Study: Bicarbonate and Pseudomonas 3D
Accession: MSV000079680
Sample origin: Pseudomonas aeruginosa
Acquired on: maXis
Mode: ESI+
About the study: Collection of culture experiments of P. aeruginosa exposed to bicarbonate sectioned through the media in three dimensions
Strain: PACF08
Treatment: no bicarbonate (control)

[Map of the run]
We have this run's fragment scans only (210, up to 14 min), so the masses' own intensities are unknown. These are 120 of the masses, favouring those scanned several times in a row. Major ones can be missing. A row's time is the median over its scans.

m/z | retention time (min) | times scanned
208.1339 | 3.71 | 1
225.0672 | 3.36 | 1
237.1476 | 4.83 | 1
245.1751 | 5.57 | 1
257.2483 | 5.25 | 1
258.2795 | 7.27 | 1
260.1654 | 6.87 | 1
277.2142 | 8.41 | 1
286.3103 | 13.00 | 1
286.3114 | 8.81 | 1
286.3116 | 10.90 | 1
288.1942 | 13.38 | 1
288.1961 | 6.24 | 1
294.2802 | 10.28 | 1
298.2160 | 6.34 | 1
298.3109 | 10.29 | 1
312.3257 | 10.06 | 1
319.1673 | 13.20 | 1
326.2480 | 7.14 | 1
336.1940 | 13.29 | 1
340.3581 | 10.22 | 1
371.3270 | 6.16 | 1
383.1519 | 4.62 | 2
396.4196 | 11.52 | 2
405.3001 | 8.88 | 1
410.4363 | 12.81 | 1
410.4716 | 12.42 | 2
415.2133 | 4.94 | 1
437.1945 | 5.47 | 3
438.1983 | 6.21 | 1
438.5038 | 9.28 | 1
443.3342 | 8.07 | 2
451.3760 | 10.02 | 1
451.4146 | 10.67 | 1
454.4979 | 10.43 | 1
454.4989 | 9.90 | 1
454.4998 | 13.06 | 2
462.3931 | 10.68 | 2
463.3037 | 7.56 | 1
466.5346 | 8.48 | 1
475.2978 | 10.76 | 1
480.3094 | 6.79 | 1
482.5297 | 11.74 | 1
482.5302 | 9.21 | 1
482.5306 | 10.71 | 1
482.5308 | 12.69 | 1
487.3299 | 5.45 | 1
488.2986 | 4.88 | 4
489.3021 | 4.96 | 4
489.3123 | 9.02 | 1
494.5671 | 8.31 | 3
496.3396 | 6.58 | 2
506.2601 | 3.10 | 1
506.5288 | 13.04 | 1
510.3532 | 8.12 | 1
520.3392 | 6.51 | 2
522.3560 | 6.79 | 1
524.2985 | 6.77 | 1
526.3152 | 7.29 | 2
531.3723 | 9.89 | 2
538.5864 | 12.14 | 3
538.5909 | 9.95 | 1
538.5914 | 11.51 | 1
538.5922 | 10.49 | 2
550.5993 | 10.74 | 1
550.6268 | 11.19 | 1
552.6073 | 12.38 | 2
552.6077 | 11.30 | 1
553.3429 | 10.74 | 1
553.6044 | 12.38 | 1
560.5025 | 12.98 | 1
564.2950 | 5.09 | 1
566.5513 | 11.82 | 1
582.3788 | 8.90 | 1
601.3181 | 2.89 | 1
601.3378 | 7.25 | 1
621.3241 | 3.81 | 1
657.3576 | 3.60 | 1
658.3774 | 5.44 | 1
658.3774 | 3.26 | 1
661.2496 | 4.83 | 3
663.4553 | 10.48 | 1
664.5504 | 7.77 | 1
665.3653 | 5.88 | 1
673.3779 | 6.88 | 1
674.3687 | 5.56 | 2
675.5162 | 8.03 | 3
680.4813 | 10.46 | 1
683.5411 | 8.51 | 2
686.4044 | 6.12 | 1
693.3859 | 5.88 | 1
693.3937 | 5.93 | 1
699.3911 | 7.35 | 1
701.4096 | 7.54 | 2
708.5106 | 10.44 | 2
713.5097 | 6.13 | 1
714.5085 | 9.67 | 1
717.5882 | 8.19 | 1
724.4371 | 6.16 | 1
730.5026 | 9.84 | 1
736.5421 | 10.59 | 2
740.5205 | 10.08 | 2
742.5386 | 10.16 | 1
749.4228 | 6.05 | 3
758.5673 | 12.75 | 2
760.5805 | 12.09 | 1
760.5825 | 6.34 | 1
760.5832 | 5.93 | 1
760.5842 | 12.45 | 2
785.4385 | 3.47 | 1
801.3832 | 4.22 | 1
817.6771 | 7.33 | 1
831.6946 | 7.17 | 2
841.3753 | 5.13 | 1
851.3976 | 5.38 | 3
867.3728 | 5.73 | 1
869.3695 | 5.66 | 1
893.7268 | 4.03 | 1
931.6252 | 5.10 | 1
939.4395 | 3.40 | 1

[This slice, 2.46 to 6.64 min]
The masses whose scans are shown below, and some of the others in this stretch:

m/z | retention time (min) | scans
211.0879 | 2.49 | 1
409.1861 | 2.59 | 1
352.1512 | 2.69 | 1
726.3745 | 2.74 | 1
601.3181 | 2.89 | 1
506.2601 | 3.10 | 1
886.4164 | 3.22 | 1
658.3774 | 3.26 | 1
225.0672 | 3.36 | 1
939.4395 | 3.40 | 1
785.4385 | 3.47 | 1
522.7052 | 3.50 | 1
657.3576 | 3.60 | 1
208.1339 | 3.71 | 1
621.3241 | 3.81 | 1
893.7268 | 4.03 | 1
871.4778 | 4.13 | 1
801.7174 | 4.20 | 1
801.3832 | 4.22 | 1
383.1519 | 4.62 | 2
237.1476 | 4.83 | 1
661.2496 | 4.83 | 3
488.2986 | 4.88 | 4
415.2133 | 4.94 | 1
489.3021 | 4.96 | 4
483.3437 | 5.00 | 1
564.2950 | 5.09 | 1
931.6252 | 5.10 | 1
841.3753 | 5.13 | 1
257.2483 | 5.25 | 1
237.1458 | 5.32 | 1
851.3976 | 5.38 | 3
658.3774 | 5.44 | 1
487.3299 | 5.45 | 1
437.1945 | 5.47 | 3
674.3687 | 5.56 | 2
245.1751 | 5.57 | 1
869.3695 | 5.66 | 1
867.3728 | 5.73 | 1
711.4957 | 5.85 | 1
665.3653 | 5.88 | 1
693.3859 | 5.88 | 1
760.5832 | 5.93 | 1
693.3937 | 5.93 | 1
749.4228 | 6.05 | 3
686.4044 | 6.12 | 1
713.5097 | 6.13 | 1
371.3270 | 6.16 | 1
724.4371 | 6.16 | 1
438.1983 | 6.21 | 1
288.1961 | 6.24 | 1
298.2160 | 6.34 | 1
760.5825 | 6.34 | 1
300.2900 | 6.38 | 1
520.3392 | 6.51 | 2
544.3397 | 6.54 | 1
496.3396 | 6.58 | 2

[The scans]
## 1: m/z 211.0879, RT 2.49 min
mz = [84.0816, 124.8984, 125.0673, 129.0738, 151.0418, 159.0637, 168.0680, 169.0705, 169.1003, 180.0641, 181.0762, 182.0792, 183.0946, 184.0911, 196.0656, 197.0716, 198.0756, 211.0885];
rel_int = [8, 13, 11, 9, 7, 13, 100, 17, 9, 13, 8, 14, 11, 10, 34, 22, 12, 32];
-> Composition C13H11N2O+; not identified further. This scan alone may not settle the call.

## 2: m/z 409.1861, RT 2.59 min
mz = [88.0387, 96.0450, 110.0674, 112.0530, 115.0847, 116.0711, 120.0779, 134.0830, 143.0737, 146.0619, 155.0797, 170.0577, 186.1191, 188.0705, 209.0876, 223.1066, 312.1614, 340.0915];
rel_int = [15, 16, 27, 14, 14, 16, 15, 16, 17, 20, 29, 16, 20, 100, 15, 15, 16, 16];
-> Fragments with one fitting formula: 116.0711 C5H10NO2+, 96.0450 C5H6NO+, 88.0387 C3H6NO2+.

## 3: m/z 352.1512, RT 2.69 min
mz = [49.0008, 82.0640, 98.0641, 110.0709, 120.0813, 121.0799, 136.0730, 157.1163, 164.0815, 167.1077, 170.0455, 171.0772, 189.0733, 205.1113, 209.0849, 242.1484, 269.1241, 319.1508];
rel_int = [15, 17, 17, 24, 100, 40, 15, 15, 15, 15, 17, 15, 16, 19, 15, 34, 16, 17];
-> Fragments with one fitting formula: 167.1077 C10H15O2+, 120.0813 C8H10N+. Possible markers: 120.0813 (phenylalanine immonium).

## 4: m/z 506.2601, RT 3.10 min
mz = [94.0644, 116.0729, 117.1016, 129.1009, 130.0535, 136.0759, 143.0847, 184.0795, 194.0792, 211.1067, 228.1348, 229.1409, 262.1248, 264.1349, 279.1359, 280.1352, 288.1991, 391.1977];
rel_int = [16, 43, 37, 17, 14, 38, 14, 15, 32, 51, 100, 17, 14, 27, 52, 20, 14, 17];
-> Tentative composition C24H36N5O7+. This scan alone may not settle the call.
Peak assignments: 94.0644: C6H8N+; 117.1016: C5H13N2O+; 130.0535: C8H6N2+•; 136.0759: C8H10NO+; 143.0847: C11H11+; 211.1067: C10H15N2O3+; 228.1348: C10H18N3O3+; 264.1349: C13H18N3O3+; 391.1977: C19H27N4O5+

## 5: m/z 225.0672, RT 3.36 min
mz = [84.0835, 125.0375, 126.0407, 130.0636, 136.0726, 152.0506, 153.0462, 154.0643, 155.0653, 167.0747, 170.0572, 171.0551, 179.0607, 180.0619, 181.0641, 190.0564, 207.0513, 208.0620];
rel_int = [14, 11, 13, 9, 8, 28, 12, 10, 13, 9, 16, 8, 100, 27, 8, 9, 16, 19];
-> Tentatively phenazine-1-carboxylic acid, O=C(O)c1cccc2nc3ccccc3nc12 (C13H8N2O2, [M+H]+).
Peak assignments: 154.0643: C11H8N+; 171.0551: C10H7N2O+; 179.0607: C12H7N2+; 208.0620: C13H8N2O+•
Structure candidates for C13H8N2O2 [M+H]+, most likely first: phenazine-1-carboxylic acid, O=C(O)c1cccc2nc3ccccc3nc12 0.61; other 0.39

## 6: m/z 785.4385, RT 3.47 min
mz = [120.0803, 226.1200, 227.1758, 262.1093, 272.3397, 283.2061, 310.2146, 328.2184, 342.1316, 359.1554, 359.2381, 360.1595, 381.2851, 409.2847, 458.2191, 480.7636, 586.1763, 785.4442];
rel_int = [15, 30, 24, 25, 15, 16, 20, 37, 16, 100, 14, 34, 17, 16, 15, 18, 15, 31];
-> Likely formula C35H60N8O12 ([M+H]+, ion C35H61N8O12+). This scan alone may not settle the call.
Peak assignments: 120.0803: C8H10N+; 227.1758: C12H23N2O2+; 283.2061: C20H27O+; 328.2184: C11H30N5O6+; 785.4442: precursor

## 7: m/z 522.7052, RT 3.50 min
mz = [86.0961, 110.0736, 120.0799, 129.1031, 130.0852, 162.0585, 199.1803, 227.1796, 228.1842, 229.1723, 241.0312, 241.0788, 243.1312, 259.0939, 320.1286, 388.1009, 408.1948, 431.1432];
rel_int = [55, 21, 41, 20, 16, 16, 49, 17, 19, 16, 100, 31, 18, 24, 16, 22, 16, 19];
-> Fragments with one fitting formula: 129.1031 C6H13N2O+, 86.0961 C5H12N+. Possible markers: 86.0961 (leucine or isoleucine immonium).

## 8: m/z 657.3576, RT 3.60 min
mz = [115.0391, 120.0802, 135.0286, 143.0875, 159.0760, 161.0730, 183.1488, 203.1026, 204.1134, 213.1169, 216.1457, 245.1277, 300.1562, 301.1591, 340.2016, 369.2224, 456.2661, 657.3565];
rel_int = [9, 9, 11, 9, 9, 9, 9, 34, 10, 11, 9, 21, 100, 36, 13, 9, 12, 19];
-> Fragments with one fitting formula: 120.0802 C8H10N+, 115.0391 C5H7O3+.

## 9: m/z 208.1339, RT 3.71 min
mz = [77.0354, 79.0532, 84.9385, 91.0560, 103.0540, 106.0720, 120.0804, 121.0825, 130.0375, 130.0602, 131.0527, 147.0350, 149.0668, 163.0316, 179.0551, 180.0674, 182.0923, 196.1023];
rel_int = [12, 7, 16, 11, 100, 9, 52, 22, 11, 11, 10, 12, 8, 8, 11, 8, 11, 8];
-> Composition C12H18NO2+; not identified further.
Peak assignments: 79.0532: C6H7+; 103.0540: C8H7+; 120.0804: C8H10N+

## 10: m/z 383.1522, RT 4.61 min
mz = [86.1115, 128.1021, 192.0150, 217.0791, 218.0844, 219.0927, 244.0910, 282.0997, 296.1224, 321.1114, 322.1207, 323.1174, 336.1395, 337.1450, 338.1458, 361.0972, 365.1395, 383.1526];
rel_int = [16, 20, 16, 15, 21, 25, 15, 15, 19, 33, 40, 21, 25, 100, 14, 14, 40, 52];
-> Tentative composition C22H24ClN2O2+.

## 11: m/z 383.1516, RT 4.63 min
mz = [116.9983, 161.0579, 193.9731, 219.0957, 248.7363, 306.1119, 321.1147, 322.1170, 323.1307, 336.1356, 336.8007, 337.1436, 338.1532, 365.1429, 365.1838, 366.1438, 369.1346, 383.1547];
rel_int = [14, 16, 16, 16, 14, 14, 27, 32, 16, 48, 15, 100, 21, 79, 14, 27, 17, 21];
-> Neutral losses: CH2O2 to 337.1436, C2H4O2 to 323.1307.

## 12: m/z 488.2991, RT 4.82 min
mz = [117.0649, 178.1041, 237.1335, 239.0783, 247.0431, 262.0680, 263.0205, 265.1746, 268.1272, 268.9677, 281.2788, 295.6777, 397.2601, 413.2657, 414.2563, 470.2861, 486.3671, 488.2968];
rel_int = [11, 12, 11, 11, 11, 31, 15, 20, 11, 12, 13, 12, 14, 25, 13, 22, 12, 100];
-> Tentative composition C26H43NNaO6+.

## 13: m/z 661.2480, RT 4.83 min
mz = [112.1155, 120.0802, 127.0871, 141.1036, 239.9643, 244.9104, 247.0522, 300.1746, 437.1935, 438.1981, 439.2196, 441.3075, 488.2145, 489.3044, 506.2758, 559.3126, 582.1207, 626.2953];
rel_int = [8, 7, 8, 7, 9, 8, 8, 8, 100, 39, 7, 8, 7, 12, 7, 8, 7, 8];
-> Fragments with one fitting formula: 127.0871 C6H11N2O+, 120.0802 C8H10N+.

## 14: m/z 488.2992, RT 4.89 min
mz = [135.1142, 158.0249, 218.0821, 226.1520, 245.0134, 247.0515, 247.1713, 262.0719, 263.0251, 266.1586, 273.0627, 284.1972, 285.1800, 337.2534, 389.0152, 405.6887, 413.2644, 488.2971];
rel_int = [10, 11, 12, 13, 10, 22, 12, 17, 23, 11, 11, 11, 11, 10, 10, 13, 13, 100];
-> Tentative composition C26H43NNaO6+. This scan alone may not settle the call.

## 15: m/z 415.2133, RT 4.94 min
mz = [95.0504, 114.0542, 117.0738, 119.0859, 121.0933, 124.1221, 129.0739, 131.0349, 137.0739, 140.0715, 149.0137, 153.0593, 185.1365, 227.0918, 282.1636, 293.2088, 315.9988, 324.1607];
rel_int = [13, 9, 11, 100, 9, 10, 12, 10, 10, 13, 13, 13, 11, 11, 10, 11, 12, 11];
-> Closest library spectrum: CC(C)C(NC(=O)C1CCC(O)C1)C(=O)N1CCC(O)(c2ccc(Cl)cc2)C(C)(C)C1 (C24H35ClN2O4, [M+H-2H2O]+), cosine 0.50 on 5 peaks; too weak to name it. Fragments with one fitting formula: 140.0715 C7H10NO2+, 119.0859 C9H11+.

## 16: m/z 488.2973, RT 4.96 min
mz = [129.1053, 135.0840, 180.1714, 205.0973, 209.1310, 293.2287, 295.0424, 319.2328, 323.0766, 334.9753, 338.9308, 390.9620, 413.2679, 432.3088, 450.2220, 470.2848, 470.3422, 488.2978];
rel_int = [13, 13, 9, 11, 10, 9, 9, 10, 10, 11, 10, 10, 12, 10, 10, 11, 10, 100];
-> Tentative composition C26H43NNaO6+. This scan alone may not settle the call.

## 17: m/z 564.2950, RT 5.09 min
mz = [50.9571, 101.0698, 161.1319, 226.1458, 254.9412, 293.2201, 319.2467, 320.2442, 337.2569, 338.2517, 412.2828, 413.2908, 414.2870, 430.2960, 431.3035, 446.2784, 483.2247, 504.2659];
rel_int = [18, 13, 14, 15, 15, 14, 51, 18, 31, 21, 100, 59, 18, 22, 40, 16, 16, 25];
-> Fragments with one fitting formula: 161.1319 C12H17+, 101.0698 C4H9N2O+.

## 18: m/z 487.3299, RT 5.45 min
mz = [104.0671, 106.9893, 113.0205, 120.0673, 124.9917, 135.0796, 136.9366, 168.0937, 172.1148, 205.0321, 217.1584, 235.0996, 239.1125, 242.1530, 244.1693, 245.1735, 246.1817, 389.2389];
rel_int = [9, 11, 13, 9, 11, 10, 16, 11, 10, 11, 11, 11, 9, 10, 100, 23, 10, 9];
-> Tentative composition C32H43N2O2+. This scan alone may not settle the call.
Peak assignments: 135.0796: C9H11O+; 168.0937: C13H12+•; 217.1584: C15H21O+; 235.0996: C16H13NO+•; 242.1530: C16H20NO+; 244.1693: C16H22NO+

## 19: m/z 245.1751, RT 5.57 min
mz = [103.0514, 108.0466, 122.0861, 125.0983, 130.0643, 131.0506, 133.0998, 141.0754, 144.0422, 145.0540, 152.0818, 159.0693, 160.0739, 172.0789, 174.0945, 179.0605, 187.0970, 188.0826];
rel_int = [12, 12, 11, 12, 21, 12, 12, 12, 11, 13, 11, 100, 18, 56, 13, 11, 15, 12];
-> Not annotated.

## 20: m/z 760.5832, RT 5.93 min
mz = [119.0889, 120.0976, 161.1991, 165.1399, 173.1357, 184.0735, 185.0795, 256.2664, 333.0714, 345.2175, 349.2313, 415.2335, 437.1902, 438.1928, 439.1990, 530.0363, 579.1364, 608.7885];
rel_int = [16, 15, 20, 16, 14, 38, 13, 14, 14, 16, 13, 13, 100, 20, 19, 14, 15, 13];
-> Tentative composition C42H83NO8P+. Much of the strong signal is not assigned to this ion.

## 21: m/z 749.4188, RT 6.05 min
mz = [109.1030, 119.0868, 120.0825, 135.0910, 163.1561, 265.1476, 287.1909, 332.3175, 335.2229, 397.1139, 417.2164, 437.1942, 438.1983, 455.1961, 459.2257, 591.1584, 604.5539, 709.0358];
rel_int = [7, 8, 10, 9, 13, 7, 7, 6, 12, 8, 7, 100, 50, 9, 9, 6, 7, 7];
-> Fragments with one fitting formula: 163.1561 C6H19N4O+, 135.0910 C8H11N2+.

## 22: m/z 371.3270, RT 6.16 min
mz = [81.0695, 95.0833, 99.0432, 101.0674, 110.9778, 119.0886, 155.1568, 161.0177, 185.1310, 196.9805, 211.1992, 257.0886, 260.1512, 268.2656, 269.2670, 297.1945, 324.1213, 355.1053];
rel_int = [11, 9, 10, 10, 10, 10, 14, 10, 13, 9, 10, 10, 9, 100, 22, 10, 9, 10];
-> Tentative composition C21H43N2O3+.

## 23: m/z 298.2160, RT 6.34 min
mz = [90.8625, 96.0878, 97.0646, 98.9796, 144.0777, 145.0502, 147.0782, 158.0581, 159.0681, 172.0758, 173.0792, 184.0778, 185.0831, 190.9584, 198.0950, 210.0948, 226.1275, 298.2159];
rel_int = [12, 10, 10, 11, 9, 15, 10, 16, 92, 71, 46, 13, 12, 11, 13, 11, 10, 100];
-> Likely formula C20H27NO ([M+H]+, ion C20H28NO+).

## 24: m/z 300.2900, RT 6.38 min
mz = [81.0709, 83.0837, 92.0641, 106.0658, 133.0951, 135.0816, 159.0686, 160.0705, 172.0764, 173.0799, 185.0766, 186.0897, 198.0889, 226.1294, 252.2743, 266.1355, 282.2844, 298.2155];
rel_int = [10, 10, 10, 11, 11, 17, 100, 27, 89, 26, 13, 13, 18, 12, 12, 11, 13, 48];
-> Tentative composition C18H38NO2+. Much of the strong signal is not assigned to this ion.

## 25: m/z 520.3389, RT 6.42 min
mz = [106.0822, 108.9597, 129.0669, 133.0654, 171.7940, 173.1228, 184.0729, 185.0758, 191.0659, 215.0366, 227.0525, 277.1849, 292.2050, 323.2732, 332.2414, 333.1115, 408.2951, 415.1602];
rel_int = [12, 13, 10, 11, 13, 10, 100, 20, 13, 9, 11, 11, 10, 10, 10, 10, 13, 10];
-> Tentative composition C26H51NO7P+.

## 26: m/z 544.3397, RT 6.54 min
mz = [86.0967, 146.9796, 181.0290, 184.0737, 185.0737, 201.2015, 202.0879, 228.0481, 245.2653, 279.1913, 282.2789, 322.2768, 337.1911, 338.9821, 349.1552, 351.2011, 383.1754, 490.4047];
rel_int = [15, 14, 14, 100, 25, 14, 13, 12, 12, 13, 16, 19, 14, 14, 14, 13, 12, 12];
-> Composition C28H51NO7P+; not identified further.

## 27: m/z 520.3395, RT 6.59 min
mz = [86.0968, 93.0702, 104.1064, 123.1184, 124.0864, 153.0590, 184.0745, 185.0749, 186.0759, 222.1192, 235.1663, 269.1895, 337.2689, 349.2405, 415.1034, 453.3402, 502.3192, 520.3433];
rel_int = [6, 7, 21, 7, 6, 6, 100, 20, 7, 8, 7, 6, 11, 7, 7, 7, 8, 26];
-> A weak lead: LPC 18:2, C26H50NO7P, [M+H]+.
Peak assignments: 86.0968: C5H12N+; 93.0702: C7H9+; 104.1064: C5H14NO+; 269.1895: C19H25O+; 520.3433: precursor

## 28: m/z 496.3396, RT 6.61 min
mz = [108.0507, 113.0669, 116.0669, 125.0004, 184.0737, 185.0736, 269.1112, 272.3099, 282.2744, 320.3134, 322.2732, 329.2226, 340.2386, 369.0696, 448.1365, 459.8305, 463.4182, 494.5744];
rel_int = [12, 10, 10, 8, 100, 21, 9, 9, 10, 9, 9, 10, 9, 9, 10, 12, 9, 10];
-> Tentative composition C24H51NO7P+.
Peak assignments: 125.0004: C2H6O4P+; 184.0737: C5H15NO4P+

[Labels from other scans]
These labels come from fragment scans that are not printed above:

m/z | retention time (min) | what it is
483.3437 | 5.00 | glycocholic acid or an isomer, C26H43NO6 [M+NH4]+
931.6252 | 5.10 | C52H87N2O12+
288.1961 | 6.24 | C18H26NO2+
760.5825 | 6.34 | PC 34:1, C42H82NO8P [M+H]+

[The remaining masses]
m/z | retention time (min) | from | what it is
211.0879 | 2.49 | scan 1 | probably C13H11N2O+
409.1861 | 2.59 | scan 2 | unassigned
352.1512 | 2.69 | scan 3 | unassigned
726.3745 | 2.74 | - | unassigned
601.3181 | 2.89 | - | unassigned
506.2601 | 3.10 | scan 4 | tentatively C24H36N5O7+
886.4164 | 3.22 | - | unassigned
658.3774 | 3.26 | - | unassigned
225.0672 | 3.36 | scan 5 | tentatively phenazine-1-carboxylic acid, C13H8N2O2 [M+H]+
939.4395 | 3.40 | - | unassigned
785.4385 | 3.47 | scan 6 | probably C35H60N8O12 [M+H]+
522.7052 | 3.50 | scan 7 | unassigned
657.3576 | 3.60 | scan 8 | unassigned
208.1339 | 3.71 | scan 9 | C12H18NO2+
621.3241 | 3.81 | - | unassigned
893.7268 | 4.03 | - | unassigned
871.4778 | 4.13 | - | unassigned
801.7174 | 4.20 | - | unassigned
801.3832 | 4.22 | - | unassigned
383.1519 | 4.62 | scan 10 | tentatively C22H24ClN2O2+
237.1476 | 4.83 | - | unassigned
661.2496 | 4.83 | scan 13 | unassigned
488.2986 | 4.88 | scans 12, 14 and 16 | tentatively C26H43NNaO6+
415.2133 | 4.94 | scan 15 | unassigned
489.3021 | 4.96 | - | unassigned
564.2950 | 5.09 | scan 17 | unassigned
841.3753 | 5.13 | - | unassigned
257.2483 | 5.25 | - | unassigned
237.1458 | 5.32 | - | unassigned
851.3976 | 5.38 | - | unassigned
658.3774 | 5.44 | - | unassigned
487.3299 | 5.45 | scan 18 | tentatively C32H43N2O2+
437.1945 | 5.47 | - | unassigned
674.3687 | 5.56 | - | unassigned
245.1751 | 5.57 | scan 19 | unassigned
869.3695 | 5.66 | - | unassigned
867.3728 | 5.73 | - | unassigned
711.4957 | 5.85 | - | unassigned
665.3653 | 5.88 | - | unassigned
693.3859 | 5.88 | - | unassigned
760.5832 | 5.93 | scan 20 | tentatively C42H83NO8P+ (the spectrum may be mixed)
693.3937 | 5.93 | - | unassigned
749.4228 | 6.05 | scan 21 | unassigned
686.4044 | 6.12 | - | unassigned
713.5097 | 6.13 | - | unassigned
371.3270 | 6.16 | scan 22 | tentatively C21H43N2O3+
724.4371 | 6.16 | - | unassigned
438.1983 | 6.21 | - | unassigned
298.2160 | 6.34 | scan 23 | probably C20H27NO [M+H]+
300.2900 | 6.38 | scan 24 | tentatively C18H38NO2+ (the spectrum may be mixed)
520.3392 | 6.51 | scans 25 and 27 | tentatively LPC 18:2, C26H50NO7P [M+H]+
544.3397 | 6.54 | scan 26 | probably C28H51NO7P+
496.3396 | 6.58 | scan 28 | tentatively C24H51NO7P+